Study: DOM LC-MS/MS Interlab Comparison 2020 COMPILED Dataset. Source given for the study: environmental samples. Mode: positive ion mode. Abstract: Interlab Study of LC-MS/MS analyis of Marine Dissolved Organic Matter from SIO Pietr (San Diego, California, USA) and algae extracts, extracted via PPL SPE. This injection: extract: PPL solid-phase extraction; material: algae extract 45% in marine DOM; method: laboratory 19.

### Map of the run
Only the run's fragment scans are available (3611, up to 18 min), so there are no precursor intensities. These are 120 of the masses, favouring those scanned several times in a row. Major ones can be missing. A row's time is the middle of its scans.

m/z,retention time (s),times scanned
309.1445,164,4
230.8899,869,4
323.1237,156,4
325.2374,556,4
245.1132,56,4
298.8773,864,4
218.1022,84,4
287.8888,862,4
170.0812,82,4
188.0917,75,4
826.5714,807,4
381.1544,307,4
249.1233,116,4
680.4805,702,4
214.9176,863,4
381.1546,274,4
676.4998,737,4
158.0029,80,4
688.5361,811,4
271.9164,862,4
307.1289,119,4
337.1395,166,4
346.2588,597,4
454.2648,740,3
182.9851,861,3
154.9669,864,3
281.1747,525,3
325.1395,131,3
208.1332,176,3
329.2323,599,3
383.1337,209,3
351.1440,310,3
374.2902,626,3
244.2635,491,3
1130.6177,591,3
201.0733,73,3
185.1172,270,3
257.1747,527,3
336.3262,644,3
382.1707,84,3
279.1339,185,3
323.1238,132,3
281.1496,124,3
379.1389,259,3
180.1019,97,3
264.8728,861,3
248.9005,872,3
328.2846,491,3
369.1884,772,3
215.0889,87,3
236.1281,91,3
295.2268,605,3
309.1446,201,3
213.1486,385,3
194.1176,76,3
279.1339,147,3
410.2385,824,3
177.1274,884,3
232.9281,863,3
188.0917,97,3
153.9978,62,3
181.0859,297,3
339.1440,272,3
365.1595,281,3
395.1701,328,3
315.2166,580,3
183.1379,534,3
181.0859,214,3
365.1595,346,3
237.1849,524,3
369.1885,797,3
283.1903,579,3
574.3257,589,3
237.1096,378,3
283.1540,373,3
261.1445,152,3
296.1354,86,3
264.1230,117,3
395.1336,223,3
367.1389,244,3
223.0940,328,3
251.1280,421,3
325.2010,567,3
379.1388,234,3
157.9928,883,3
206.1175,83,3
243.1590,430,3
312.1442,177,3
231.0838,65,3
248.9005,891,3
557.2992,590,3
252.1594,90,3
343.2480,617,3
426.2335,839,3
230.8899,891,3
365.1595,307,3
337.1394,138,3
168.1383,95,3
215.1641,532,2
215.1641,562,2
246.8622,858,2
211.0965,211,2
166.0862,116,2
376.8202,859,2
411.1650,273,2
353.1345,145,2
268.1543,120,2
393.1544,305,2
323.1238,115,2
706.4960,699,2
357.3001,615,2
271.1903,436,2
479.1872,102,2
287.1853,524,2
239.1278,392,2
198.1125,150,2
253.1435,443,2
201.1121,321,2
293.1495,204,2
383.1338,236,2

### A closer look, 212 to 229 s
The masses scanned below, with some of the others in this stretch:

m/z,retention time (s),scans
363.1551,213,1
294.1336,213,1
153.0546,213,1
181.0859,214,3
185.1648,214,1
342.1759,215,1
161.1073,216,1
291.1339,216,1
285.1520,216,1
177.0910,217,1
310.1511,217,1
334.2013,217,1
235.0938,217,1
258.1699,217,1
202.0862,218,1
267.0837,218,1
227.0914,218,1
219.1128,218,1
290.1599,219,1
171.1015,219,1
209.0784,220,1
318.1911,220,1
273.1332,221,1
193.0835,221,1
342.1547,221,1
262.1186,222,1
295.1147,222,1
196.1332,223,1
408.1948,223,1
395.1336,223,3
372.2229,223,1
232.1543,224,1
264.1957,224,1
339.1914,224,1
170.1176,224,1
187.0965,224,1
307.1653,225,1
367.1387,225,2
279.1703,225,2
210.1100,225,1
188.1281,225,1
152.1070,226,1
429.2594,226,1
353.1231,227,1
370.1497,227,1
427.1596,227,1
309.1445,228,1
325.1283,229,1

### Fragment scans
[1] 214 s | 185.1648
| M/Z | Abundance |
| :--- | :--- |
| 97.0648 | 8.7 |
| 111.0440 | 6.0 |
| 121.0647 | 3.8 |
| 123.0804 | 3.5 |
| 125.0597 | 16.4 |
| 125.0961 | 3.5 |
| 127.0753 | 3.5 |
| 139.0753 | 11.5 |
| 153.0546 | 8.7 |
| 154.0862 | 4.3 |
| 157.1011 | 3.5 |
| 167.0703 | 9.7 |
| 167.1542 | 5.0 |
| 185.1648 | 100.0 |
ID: Tentative composition C10H21N2O+. The call may need more than this one scan.

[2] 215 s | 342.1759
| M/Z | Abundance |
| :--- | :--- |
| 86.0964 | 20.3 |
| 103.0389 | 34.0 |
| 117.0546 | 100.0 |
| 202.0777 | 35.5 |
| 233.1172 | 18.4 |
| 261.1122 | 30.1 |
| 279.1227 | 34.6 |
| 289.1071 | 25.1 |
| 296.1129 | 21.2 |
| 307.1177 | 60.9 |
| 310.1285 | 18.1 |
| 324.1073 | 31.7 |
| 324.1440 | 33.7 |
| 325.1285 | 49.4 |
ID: Fragments with one fitting formula: 117.0546 C5H9O3+, 103.0389 C4H7O3+, 86.0964 C5H12N+.

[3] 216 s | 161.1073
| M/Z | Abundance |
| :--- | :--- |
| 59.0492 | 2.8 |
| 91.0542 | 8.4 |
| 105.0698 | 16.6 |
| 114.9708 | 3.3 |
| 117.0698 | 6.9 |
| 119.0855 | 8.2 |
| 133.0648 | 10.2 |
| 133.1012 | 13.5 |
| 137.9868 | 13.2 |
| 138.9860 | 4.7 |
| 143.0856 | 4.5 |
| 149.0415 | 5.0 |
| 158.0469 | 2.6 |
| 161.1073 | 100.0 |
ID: Tentative composition C10H13N2+. This scan alone may not settle the call.

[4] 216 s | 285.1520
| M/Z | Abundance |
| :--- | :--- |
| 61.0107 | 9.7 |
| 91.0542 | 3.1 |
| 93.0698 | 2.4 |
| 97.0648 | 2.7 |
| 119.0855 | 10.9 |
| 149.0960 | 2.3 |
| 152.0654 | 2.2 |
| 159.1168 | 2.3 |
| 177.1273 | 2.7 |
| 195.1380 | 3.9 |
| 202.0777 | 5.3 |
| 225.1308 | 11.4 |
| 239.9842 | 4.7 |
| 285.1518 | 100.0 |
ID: Tentative composition C15H25O3S+.
Annotated peaks:
- 285.1518: C15H25O3S+ (precursor)
- 225.1308: C13H21OS+ (C2H4O2 lost)
- 195.1380: C12H19O2+ (C3H6OS lost)
- 177.1273: C12H17O+
- 159.1168: C12H15+
- 152.0654: C9H12S+•
- 149.0960: C10H13O+
- 119.0855: C9H11+
- 97.0648: C6H9O+
- 93.0698: C7H9+
- 91.0542: C7H7+
- 61.0107: C2H5S+

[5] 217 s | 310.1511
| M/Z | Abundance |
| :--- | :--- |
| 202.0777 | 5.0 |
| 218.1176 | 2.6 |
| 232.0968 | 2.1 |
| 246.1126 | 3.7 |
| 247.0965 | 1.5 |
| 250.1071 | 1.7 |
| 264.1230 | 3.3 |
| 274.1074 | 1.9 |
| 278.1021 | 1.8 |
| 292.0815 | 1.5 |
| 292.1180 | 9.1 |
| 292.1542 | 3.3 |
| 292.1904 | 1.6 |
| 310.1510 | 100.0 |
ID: Reads as calcium adduct ion (CaC15H28NOS+).

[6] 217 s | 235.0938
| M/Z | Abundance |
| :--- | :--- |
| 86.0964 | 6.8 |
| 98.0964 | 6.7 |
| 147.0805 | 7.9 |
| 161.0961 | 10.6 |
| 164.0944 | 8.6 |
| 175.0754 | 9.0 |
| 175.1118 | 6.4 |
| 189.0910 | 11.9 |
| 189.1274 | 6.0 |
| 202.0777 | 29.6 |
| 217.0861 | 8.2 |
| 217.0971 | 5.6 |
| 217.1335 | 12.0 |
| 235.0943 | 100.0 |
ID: Fragments with one fitting formula: 98.0964 C6H12N+, 86.0964 C5H12N+.

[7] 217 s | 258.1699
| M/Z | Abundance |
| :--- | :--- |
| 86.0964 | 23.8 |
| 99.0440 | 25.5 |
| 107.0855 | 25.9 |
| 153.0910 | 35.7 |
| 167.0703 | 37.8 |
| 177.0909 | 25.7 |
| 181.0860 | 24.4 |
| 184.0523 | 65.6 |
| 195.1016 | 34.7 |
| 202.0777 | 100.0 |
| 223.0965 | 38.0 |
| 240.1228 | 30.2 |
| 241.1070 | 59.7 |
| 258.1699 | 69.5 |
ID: The ion is C13H24NO4+. This ion alone may not settle the call.
Annotated peaks:
- 258.1699: C13H24NO4+ (precursor)
- 195.1016: C11H15O3+
- 181.0860: C10H13O3+
- 177.0909: C11H13O2+
- 153.0910: C9H13O2+
- 107.0855: C8H11+
- 99.0440: C5H7O2+

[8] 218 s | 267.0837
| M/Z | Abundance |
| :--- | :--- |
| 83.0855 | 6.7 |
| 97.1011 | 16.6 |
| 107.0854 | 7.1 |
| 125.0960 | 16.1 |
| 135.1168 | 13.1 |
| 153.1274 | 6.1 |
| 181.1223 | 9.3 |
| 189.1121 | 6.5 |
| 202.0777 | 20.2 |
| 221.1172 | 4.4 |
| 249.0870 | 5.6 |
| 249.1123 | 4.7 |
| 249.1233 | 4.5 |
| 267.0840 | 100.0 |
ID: The ion is C11H16NaO6+. This ion alone may not settle the call.
Annotated peaks:
- 267.0840: C11H16NaO6+ (precursor)
- 125.0960: C8H13O+
- 107.0854: C8H11+
- 97.1011: C7H13+
- 83.0855: C6H11+

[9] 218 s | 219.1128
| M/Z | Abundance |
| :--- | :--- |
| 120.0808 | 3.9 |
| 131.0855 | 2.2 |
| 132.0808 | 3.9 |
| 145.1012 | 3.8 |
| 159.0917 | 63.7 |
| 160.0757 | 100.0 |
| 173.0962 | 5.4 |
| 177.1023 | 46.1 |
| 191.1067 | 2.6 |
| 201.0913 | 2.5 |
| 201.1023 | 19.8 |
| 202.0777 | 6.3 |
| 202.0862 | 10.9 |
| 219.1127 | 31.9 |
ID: [M+H]+ of C12H14N2O2; a weak lead is N-Acetylserotonin, CC(=O)NCCc1c[nH]c2ccc(O)cc12 or something close to it. Class: Indoles and derivatives.
Annotated peaks:
- 219.1127: C12H15N2O2+ (precursor)
- 201.1023: C12H13N2O+ (H2O lost)
- 177.1023: C10H13N2O+ (C2H2O lost)
- 160.0757: C10H10NO+ (C2H5NO lost)
- 159.0917: C10H11N2+ (C2H4O2 lost)
Structure candidates for C12H14N2O2 [M+H]+, most likely first:
- N-Acetylserotonin, CC(=O)NCCc1c[nH]c2ccc(O)cc12, p=0.10
- N-[2-(2-oxo-1,3-dihydroindol-3-yl)ethyl]acetamide, CC(=O)NCCC1C(=O)Nc2ccccc21, p=0.09
- 1-acetyl-1,2,3,3a,8,8ahexahydropyrrolo[2,3-b]indol-3a-ol, CC(=O)N1CCC2(O)c3ccccc3NC12, p=0.04
- something else, p=0.77

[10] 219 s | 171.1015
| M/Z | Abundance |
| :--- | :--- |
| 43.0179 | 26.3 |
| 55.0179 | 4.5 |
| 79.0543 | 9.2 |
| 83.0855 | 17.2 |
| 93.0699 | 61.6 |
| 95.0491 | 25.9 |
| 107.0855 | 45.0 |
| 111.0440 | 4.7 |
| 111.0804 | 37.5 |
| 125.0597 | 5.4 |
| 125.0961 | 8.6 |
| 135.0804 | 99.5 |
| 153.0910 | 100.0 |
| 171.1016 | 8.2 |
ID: Likely formula C9H14O3 ([M+H]+, ion C9H15O3+).
Annotated peaks:
- 171.1016: C9H15O3+ (precursor)
- 153.0910: C9H13O2+ (H2O lost)
- 135.0804: C9H11O+ (2 H2O lost)
- 125.0961: C8H13O+ (CH2O2 lost)
- 125.0597: C7H9O2+ (C2H6O lost)
- 111.0804: C7H11O+ (C2H4O2 lost)
- 111.0440: C6H7O2+ (C3H8O lost)
- 107.0855: C8H11+ (CH2O2 + H2O lost)
- 95.0491: C6H7O+ (C3H8O2 lost)
- 93.0699: C7H9+ (C2H6O3 lost)
- 83.0855: C6H11+ (C3H4O3 lost)
- 79.0543: C6H7+ (C3H8O3 lost)
- 55.0179: C3H3O+
- 43.0179: C2H3O+
Structure candidates for C9H14O3 [M+H]+, most likely first:
- 5-(4-oxopentyl)oxolan-2-one, CC(=O)CCCC1CCC(=O)O1, p=0.15
- 6-(3-oxobutyl)oxan-2-one, CC(=O)CCC1CCCC(=O)O1, p=0.08
- something else, p=0.77

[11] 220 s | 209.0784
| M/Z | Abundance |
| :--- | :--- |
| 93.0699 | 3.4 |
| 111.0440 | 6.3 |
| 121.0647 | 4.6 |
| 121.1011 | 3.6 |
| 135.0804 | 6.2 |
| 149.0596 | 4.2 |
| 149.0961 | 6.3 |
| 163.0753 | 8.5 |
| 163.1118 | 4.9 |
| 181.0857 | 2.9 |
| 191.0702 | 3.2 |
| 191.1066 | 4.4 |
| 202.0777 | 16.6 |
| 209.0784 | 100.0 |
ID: Tentative composition C9H14NaO4+.

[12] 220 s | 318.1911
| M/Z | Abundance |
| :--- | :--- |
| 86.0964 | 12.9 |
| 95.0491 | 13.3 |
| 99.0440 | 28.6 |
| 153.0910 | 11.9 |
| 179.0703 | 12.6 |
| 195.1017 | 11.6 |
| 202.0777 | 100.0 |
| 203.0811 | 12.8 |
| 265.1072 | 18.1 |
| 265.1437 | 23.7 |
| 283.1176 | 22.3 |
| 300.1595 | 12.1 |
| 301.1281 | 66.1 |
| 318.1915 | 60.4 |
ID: Tentative composition C15H28NO6+. The call may need more than this one scan.

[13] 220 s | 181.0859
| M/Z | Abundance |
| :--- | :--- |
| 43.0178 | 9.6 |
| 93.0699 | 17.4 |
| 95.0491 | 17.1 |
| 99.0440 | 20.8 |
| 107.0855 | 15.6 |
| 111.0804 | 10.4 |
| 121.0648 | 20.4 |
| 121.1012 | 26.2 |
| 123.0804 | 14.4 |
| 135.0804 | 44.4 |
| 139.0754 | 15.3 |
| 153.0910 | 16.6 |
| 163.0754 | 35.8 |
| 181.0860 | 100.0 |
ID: The ion is C10H13O3+.
Annotated peaks:
- 181.0860: C10H13O3+ (precursor)
- 163.0754: C10H11O2+ (H2O lost)
- 153.0910: C9H13O2+ (CO lost)
- 139.0754: C8H11O2+ (C2H2O lost)
- 135.0804: C9H11O+ (CH2O2 lost)
- 121.0648: C8H9O+ (C2H4O2 lost)
- 111.0804: C7H11O+ (C3H2O2 lost)
- 107.0855: C8H11+ (C2H2O3 lost)
- 99.0440: C5H7O2+ (C5H6O lost)
- 95.0491: C6H7O+ (C4H6O2 lost)
- 93.0699: C7H9+ (C3H4O3 lost)
- 43.0178: C2H3O+

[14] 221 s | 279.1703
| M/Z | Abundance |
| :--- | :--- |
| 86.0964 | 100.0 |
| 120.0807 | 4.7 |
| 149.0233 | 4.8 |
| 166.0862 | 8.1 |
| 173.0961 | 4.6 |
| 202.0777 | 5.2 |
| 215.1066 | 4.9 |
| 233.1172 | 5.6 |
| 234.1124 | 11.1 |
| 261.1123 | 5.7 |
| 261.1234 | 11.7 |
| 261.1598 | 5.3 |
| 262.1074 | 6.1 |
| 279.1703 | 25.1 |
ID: [M+H]+ of C15H22N2O3; a weak lead is H-Leu-Phe-OH, CC(C)CC(N)C(=O)NC(Cc1ccccc1)C(=O)O or something close to it. Class: Carboxylic acids and derivatives.
Annotated peaks:
- 279.1703: C15H23N2O3+ (precursor)
- 261.1598: C15H21N2O2+ (H2O lost)
- 234.1124: C13H16NO3+ (C2H7N lost)
- 233.1172: C14H17O3+ (CH6N2 lost)
- 215.1066: C14H15O2+
- 173.0961: C12H13O+
- 166.0862: C9H12NO2+
- 149.0233: C8H5O3+
- 120.0807: C8H10N+
- 86.0964: C5H12N+
Structure candidates for C15H22N2O3 [M+H]+, most likely first:
- H-Leu-Phe-OH, CC(C)CC(N)C(=O)NC(Cc1ccccc1)C(=O)O, p=0.13
- H-Ile-Phe, CCC(C)C(N)C(=O)NC(Cc1ccccc1)C(=O)O, p=0.07
- something else, p=0.80

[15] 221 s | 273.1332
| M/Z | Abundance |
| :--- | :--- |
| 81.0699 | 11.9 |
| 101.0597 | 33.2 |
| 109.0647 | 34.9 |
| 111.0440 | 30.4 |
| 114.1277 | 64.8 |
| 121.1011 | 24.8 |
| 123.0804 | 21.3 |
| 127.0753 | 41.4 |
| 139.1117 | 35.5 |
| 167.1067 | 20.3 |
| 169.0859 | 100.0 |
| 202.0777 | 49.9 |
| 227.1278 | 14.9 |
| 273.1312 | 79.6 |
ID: Mass differences fit CH2O2 to 227.1278, C6H10O4 to 127.0753. Fragments with one fitting formula: 169.0859 C9H13O3+, 167.1067 C10H15O2+, 139.1117 C9H15O+, 127.0753 C7H11O2+, 114.1277 C7H16N+, 111.0440 C6H7O2+, 109.0647 C7H9O+, 101.0597 C5H9O2+, 81.0699 C6H9+.

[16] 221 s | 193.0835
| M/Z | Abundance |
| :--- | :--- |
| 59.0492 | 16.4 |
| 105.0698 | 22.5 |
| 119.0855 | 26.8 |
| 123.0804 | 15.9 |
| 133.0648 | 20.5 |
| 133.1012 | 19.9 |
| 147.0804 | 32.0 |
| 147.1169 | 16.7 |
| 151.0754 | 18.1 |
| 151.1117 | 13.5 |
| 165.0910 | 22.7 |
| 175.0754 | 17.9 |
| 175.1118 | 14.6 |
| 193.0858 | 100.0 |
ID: Comes out with scan 10, and the two masses fit one molecule, C9H14O3, as [M+H]+ there and [M+Na]+ here. From this scan alone: Fragments with one fitting formula: 151.0754 C9H11O2+, 59.0492 C3H7O+.

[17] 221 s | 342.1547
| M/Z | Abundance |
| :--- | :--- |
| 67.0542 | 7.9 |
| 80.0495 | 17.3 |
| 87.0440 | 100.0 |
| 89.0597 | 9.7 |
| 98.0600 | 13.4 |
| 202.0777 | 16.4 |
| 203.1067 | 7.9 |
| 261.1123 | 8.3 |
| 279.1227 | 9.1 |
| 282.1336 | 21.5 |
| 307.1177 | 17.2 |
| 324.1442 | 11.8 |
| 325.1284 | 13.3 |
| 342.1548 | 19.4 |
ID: The ion is C16H24NO7+.
Annotated peaks:
- 342.1548: C16H24NO7+ (precursor)
- 325.1284: C16H21O7+ (NH3 lost)
- 324.1442: C16H22NO6+ (H2O lost)
- 307.1177: C16H19O6+ (H2O + NH3 lost)
- 282.1336: C14H20NO5+ (C2H4O2 lost)
- 279.1227: C15H19O5+ (CH5NO2 lost)
- 261.1123: C15H17O4+
- 203.1067: C13H15O2+
- 98.0600: C5H8NO+
- 89.0597: C4H9O2+
- 87.0440: C4H7O2+
- 80.0495: C5H6N+
- 67.0542: C5H7+

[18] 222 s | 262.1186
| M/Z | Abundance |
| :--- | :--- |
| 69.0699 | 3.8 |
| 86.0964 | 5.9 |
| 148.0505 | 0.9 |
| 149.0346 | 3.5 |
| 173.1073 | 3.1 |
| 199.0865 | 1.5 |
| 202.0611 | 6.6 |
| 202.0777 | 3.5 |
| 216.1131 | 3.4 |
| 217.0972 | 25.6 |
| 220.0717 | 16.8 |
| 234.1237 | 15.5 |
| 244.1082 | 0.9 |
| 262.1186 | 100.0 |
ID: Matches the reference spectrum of Imazapyr. Formula C13H15N3O3, ion [M+H]+, structure CC(C)C1(C)N=C(c2ncccc2C(=O)O)NC1=O.
Annotated peaks:
- 262.1186: C13H16N3O3+ (precursor)
- 244.1082: C13H14N3O2+ (H2O lost)
- 234.1237: C12H16N3O2+ (CO lost)
- 220.0717: C10H10N3O3+ (C3H6 lost)
- 217.0972: C12H13N2O2+ (CH3NO lost)
- 216.1131: C12H14N3O+ (CH2O2 lost)
- 202.0611: C10H8N3O2+ (C3H8O lost)
- 199.0865: C12H11N2O+ (CH5NO2 lost)
- 173.1073: C11H13N2+ (C2H3NO3 lost)
- 149.0346: C7H5N2O2+
- 148.0505: C7H6N3O+
- 86.0964: C5H12N+
- 69.0699: C5H9+

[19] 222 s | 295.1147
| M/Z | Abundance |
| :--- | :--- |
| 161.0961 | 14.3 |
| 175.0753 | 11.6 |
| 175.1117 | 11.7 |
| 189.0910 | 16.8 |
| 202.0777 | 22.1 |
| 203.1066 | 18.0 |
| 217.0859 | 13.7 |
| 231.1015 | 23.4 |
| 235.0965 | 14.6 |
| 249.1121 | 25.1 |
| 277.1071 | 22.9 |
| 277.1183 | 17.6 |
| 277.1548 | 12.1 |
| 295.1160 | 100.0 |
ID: Tentative composition C13H20NaO6+. This ion alone may not settle the call.
Annotated peaks:
- 295.1160: C13H20NaO6+ (precursor)
- 235.0965: C13H15O4+
- 217.0859: C13H13O3+
- 203.1066: C13H15O2+
- 189.0910: C12H13O2+
- 175.1117: C12H15O+
- 175.0753: C11H11O2+
- 161.0961: C11H13O+

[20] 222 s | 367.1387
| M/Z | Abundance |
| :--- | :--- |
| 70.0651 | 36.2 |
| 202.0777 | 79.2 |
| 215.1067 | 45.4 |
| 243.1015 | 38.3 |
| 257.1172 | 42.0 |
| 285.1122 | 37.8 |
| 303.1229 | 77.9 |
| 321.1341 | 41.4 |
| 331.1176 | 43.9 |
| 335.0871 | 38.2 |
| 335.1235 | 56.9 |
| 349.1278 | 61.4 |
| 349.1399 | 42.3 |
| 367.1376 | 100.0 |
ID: Mass differences fit H2O to 349.1278, 2 H2O to 331.1176, CH2O2 to 321.1341, CH2O2 + H2O to 303.1229. Fragments with one fitting formula: 70.0651 C4H8N+.

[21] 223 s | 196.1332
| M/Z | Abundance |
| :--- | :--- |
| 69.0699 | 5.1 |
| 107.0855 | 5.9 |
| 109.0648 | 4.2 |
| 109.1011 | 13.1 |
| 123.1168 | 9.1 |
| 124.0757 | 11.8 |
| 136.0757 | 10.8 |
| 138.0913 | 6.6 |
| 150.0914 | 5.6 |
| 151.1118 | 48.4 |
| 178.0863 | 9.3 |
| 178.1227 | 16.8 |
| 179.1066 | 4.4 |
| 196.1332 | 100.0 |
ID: The ion is C11H18NO2+.
Annotated peaks:
- 196.1332: C11H18NO2+ (precursor)
- 179.1066: C11H15O2+ (NH3 lost)
- 178.1227: C11H16NO+ (H2O lost)
- 151.1118: C10H15O+ (CH3NO lost)
- 150.0914: C9H12NO+ (C2H6O lost)
- 138.0913: C8H12NO+ (C3H6O lost)
- 136.0757: C8H10NO+ (C3H8O lost)
- 124.0757: C7H10NO+ (C4H8O lost)
- 109.1011: C8H13+ (C3H5NO2 lost)
- 109.0648: C7H9O+ (C4H9NO lost)
- 107.0855: C8H11+ (C3H7NO2 lost)
- 69.0699: C5H9+

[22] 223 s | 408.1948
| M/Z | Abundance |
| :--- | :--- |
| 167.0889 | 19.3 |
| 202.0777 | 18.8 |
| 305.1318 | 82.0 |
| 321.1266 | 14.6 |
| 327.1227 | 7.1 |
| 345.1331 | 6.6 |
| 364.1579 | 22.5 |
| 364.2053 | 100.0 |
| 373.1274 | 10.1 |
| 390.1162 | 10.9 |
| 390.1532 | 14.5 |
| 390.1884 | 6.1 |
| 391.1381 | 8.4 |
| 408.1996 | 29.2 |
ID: Tentative composition C20H30N3O4S+. This scan alone may not settle the call.
Annotated peaks:
- 408.1996: C20H30N3O4S+ (precursor)
- 364.2053: C19H30N3O2S+ (CO2 lost)
- 364.1579: C19H26NO4S+ (CH4N2 lost)
- 321.1266: C16H21N2O3S+ (C4H9NO lost)
- 305.1318: C16H21N2O2S+
- 167.0889: C10H15S+

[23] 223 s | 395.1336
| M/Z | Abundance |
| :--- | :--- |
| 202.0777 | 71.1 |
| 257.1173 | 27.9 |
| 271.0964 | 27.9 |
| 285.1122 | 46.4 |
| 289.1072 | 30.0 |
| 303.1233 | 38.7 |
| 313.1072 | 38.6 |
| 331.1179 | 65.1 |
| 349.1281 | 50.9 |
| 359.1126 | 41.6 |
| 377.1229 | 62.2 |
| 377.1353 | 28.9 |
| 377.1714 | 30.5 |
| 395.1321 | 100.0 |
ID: The ion is C19H23O9+. This scan alone may not settle the call.
Annotated peaks:
- 395.1321: C19H23O9+ (precursor)
- 377.1229: C19H21O8+ (H2O lost)
- 359.1126: C19H19O7+ (2 H2O lost)
- 349.1281: C18H21O7+ (CH2O2 lost)
- 331.1179: C18H19O6+ (CH2O2 + H2O lost)
- 313.1072: C18H17O5+
- 303.1233: C17H19O5+ (C2H4O4 lost)
- 289.1072: C16H17O5+
- 285.1122: C17H17O4+
- 271.0964: C16H15O4+
- 257.1173: C16H17O3+

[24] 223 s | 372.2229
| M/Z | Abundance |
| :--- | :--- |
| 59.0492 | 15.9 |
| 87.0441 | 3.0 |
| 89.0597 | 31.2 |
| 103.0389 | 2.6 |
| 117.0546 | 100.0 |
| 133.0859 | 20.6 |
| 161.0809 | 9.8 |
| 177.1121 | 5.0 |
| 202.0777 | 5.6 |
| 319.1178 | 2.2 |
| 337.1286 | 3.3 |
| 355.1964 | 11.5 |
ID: Likely COC(=O)COCCOCCOCCOCCOCCOCCO (C15H30O9, [M+NH4]+).
Annotated peaks:
- 355.1964: C15H31O9+ (NH3 lost)
- 177.1121: C8H17O4+ (piece *CCOCCOCCOCCO)
- 161.0809: C7H13O4+
- 133.0859: C6H13O3+ (piece *CCOCCOCCO)
- 117.0546: C5H9O3+
- 89.0597: C4H9O2+ (piece *CCOCCO)
- 59.0492: C3H7O+
Structure candidates for C15H30O9 [M+NH4]+, most likely first:
- COC(=O)COCCOCCOCCOCCOCCOCCO, p=0.73
- O=C(O)CCOCCOCCOCCOCCOCCOCCO, p=0.05
- something else, p=0.22

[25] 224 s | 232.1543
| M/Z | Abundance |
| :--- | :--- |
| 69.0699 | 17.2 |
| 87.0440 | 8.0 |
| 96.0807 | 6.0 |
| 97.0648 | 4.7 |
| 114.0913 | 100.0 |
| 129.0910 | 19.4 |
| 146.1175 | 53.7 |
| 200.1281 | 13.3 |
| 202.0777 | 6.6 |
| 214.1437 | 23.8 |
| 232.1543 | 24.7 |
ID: The ion is C11H22NO4+. Class: Fatty Acyls.
Annotated peaks:
- 232.1543: C11H22NO4+ (precursor)
- 214.1437: C11H20NO3+ (H2O lost)
- 200.1281: C10H18NO3+ (CH4O lost)
- 146.1175: C7H16NO2+ (C4H6O2 lost)
- 129.0910: C7H13O2+
- 114.0913: C6H12NO+
- 97.0648: C6H9O+
- 96.0807: C6H10N+
- 87.0440: C4H7O2+
- 69.0699: C5H9+

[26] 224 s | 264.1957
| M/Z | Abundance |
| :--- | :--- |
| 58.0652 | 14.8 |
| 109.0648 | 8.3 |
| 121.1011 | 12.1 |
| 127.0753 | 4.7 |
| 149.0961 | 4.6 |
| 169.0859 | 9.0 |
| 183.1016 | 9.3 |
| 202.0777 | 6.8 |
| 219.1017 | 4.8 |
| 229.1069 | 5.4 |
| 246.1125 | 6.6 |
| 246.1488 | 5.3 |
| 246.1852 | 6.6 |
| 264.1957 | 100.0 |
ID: The ion is C16H26NO2+.
Annotated peaks:
- 264.1957: C16H26NO2+ (precursor)
- 246.1852: C16H24NO+ (H2O lost)
- 149.0961: C10H13O+
- 127.0753: C7H11O2+
- 109.0648: C7H9O+
- 58.0652: C3H8N+

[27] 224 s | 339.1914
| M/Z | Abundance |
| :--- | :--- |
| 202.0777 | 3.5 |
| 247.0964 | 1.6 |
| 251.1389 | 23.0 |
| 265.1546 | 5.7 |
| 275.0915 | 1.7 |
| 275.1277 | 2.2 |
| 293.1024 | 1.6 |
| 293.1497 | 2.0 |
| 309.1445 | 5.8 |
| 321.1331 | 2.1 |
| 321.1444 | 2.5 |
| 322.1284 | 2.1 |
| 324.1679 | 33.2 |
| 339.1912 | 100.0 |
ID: Tentative composition C17H27N2O5+. This scan alone may not settle the call.
Annotated peaks:
- 339.1912: C17H27N2O5+ (precursor)
- 324.1679: C16H24N2O5+•
- 309.1445: C15H21N2O5+ (C2H6 lost)
- 293.1497: C15H21N2O4+ (C2H6O lost)
- 275.1277: C16H19O4+
- 265.1546: C14H21N2O3+ (C3H6O2 lost)
- 251.1389: C13H19N2O3+ (C4H8O2 lost)
- 247.0964: C14H15O4+

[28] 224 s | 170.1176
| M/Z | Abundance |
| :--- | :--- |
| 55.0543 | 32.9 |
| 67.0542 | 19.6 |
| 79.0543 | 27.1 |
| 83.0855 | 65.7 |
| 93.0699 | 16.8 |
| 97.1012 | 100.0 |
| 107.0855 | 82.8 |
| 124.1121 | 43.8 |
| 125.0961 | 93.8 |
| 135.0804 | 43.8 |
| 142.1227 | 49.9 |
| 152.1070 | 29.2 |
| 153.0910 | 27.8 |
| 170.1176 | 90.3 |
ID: The ion is C9H16NO2+.
Annotated peaks:
- 170.1176: C9H16NO2+ (precursor)
- 153.0910: C9H13O2+ (NH3 lost)
- 152.1070: C9H14NO+ (H2O lost)
- 142.1227: C8H16NO+ (CO lost)
- 135.0804: C9H11O+ (H2O + NH3 lost)
- 125.0961: C8H13O+ (CH3NO lost)
- 124.1121: C8H14N+ (CH2O2 lost)
- 107.0855: C8H11+ (CH5NO2 lost)
- 97.1012: C7H13+ (C2H3NO2 lost)
- 93.0699: C7H9+ (C2H7NO2 lost)
- 83.0855: C6H11+ (C3H5NO2 lost)
- 79.0543: C6H7+ (C3H9NO2 lost)
- 67.0542: C5H7+
- 55.0543: C4H7+

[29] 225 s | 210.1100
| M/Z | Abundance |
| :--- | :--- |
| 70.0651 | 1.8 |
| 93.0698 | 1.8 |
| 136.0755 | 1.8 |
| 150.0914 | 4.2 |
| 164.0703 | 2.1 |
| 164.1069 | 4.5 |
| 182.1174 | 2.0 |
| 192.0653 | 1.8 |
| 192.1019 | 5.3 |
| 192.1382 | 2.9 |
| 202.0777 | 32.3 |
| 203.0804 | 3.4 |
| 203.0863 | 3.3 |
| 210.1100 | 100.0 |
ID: Tentative composition C9H17NNaO3+. This ion alone may not settle the call.

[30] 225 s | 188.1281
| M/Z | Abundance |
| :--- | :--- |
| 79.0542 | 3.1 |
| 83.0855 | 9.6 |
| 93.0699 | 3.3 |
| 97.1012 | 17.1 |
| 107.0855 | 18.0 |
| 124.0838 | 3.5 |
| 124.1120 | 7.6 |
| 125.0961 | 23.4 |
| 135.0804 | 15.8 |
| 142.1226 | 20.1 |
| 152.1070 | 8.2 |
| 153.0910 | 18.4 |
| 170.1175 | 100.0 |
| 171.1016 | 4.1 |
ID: Tentatively 9-amino-9-oxononanoic acid, NC(=O)CCCCCCCC(=O)O (C9H17NO3, [M+H]+).
Annotated peaks:
- 171.1016: C9H15O3+ (NH3 lost)
- 170.1175: C9H16NO2+ (H2O lost)
- 153.0910: C9H13O2+ (H2O + NH3 lost)
- 152.1070: C9H14NO+ (2 H2O lost)
- 142.1226: C8H16NO+ (CH2O2 lost)
- 135.0804: C9H11O+ (2 H2O + NH3 lost)
- 125.0961: C8H13O+ (CH5NO2 lost)
- 124.1120: C8H14N+ (CH2O2 + H2O lost)
- 107.0855: C8H11+
- 97.1012: C7H13+ (C2H5NO3 lost)
- 83.0855: C6H11+
Structure candidates for C9H17NO3 [M+H]+, most likely first:
- 9-amino-9-oxononanoic acid, NC(=O)CCCCCCCC(=O)O, p=0.53
- 8-amino-7-oxononanoic acid, CC(N)C(=O)CCCCCC(=O)O, p=0.07
- 8-amino-2-methyl-8-oxooctanoic acid, CC(CCCCCC(N)=O)C(=O)O, p=0.05
- something else, p=0.35

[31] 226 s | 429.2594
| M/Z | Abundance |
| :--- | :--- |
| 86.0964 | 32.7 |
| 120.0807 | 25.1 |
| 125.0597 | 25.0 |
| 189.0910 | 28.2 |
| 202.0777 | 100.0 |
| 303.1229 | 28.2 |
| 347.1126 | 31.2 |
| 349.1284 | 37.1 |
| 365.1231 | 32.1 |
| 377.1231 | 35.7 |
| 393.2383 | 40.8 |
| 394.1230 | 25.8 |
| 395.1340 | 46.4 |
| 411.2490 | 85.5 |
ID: Likely formula C21H36N2O7 ([M+H]+, ion C21H37N2O7+). This scan alone may not settle the call.
Annotated peaks:
- 411.2490: C21H35N2O6+ (H2O lost)
- 393.2383: C21H33N2O5+ (2 H2O lost)
- 189.0910: C12H13O2+
- 125.0597: C7H9O2+
- 120.0807: C8H10N+
- 86.0964: C5H12N+

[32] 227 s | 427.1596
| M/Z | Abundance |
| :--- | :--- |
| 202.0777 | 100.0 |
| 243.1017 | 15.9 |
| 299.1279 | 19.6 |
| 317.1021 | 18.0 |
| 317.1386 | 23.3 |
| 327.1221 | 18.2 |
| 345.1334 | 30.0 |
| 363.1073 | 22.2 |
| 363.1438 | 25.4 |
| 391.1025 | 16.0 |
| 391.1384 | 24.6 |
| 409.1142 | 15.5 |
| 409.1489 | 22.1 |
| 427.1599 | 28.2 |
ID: C20H27O10+ fits the precursor's mass; [M+H]+ of C20H26O10. Structure not assigned.
Annotated peaks:
- 427.1599: C20H27O10+ (precursor)
- 409.1489: C20H25O9+ (H2O lost)
- 391.1384: C20H23O8+ (2 H2O lost)
- 363.1438: C19H23O7+ (CH2O2 + H2O lost)
- 363.1073: C18H19O8+
- 345.1334: C19H21O6+
- 327.1221: C19H19O5+
- 317.1386: C18H21O5+
- 317.1021: C17H17O6+
- 299.1279: C18H19O4+
- 243.1017: C15H15O3+

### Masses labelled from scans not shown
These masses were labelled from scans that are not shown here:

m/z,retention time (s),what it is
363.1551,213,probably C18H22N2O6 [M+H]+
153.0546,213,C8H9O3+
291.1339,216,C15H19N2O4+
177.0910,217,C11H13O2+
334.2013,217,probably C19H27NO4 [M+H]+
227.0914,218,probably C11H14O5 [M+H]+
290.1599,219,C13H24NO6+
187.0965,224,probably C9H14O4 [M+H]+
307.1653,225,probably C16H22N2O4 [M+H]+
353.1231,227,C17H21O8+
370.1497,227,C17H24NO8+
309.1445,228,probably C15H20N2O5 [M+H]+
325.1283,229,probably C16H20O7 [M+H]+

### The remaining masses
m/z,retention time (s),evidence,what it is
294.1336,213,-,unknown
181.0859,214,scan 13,C10H13O3+
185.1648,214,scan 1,tentatively C10H21N2O+
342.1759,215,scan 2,unknown
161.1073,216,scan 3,tentatively C10H13N2+
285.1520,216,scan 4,tentatively C15H25O3S+
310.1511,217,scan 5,probably a calcium adduct ion
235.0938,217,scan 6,unknown
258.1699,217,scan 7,probably C13H24NO4+
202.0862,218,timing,probably [M+H-NH3]+ of the molecule that gives 219.1128 (tentatively N-Acetylserotonin or an isomer)
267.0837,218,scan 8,probably C11H16NaO6+
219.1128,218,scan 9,"tentatively N-Acetylserotonin or an isomer, C12H14N2O2 [M+H]+"
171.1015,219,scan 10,probably C9H14O3 [M+H]+
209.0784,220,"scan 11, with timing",probably [M+Na]+ of the molecule that gives 187.0965 (C9H14O4)
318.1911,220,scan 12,tentatively C15H28NO6+
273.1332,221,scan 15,unknown
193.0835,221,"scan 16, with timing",probably [M+Na]+ of the molecule that gives 171.1015 (C9H14O3)
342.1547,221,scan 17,C16H24NO7+
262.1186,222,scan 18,"putatively Imazapyr, C13H15N3O3 [M+H]+"
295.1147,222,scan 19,tentatively C13H20NaO6+
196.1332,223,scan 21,C11H18NO2+
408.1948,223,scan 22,tentatively C20H30N3O4S+
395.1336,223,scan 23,probably C19H23O9+
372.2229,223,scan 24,"likely COC(=O)COCCOCCOCCOCCOCCOCCO, C15H30O9 [M+NH4]+, usually a lab contaminant"
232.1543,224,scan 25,C11H22NO4+
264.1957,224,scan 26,C16H26NO2+
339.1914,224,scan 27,tentatively C17H27N2O5+
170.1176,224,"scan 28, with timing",probably [M+H-H2O]+ of the molecule that gives 188.1281 (tentatively 9-amino-9-oxononanoic acid)
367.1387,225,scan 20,unknown
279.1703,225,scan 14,"tentatively H-Leu-Phe-OH or an isomer, C15H22N2O3 [M+H]+"
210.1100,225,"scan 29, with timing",probably [M+Na]+ of the molecule that gives 188.1281 (tentatively 9-amino-9-oxononanoic acid)
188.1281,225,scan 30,"tentatively 9-amino-9-oxononanoic acid, C9H17NO3 [M+H]+"
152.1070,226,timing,probably [M+H-2H2O]+ of the molecule that gives 188.1281 (tentatively 9-amino-9-oxononanoic acid)
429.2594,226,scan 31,probably C21H36N2O7 [M+H]+
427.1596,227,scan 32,probably C20H26O10 [M+H]+

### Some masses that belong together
- At 218 s, 2 masses probably come from one molecule, tentatively N-Acetylserotonin or an isomer (C12H14N2O2): 219.1128 [M+H]+ and 202.0862 [M+H-NH3]+.
- At 219 s, 2 masses probably come from one molecule, C9H14O3: 171.1015 [M+H]+ and 193.0835 [M+Na]+.
- At 224 s, 2 masses probably come from one molecule, C9H14O4: 187.0965 [M+H]+ and 209.0784 [M+Na]+.
- At 225 s, 4 masses probably come from one molecule, tentatively 9-amino-9-oxononanoic acid (C9H17NO3): 188.1281 [M+H]+, 210.1100 [M+Na]+, 170.1176 [M+H-H2O]+ and 152.1070 [M+H-2H2O]+.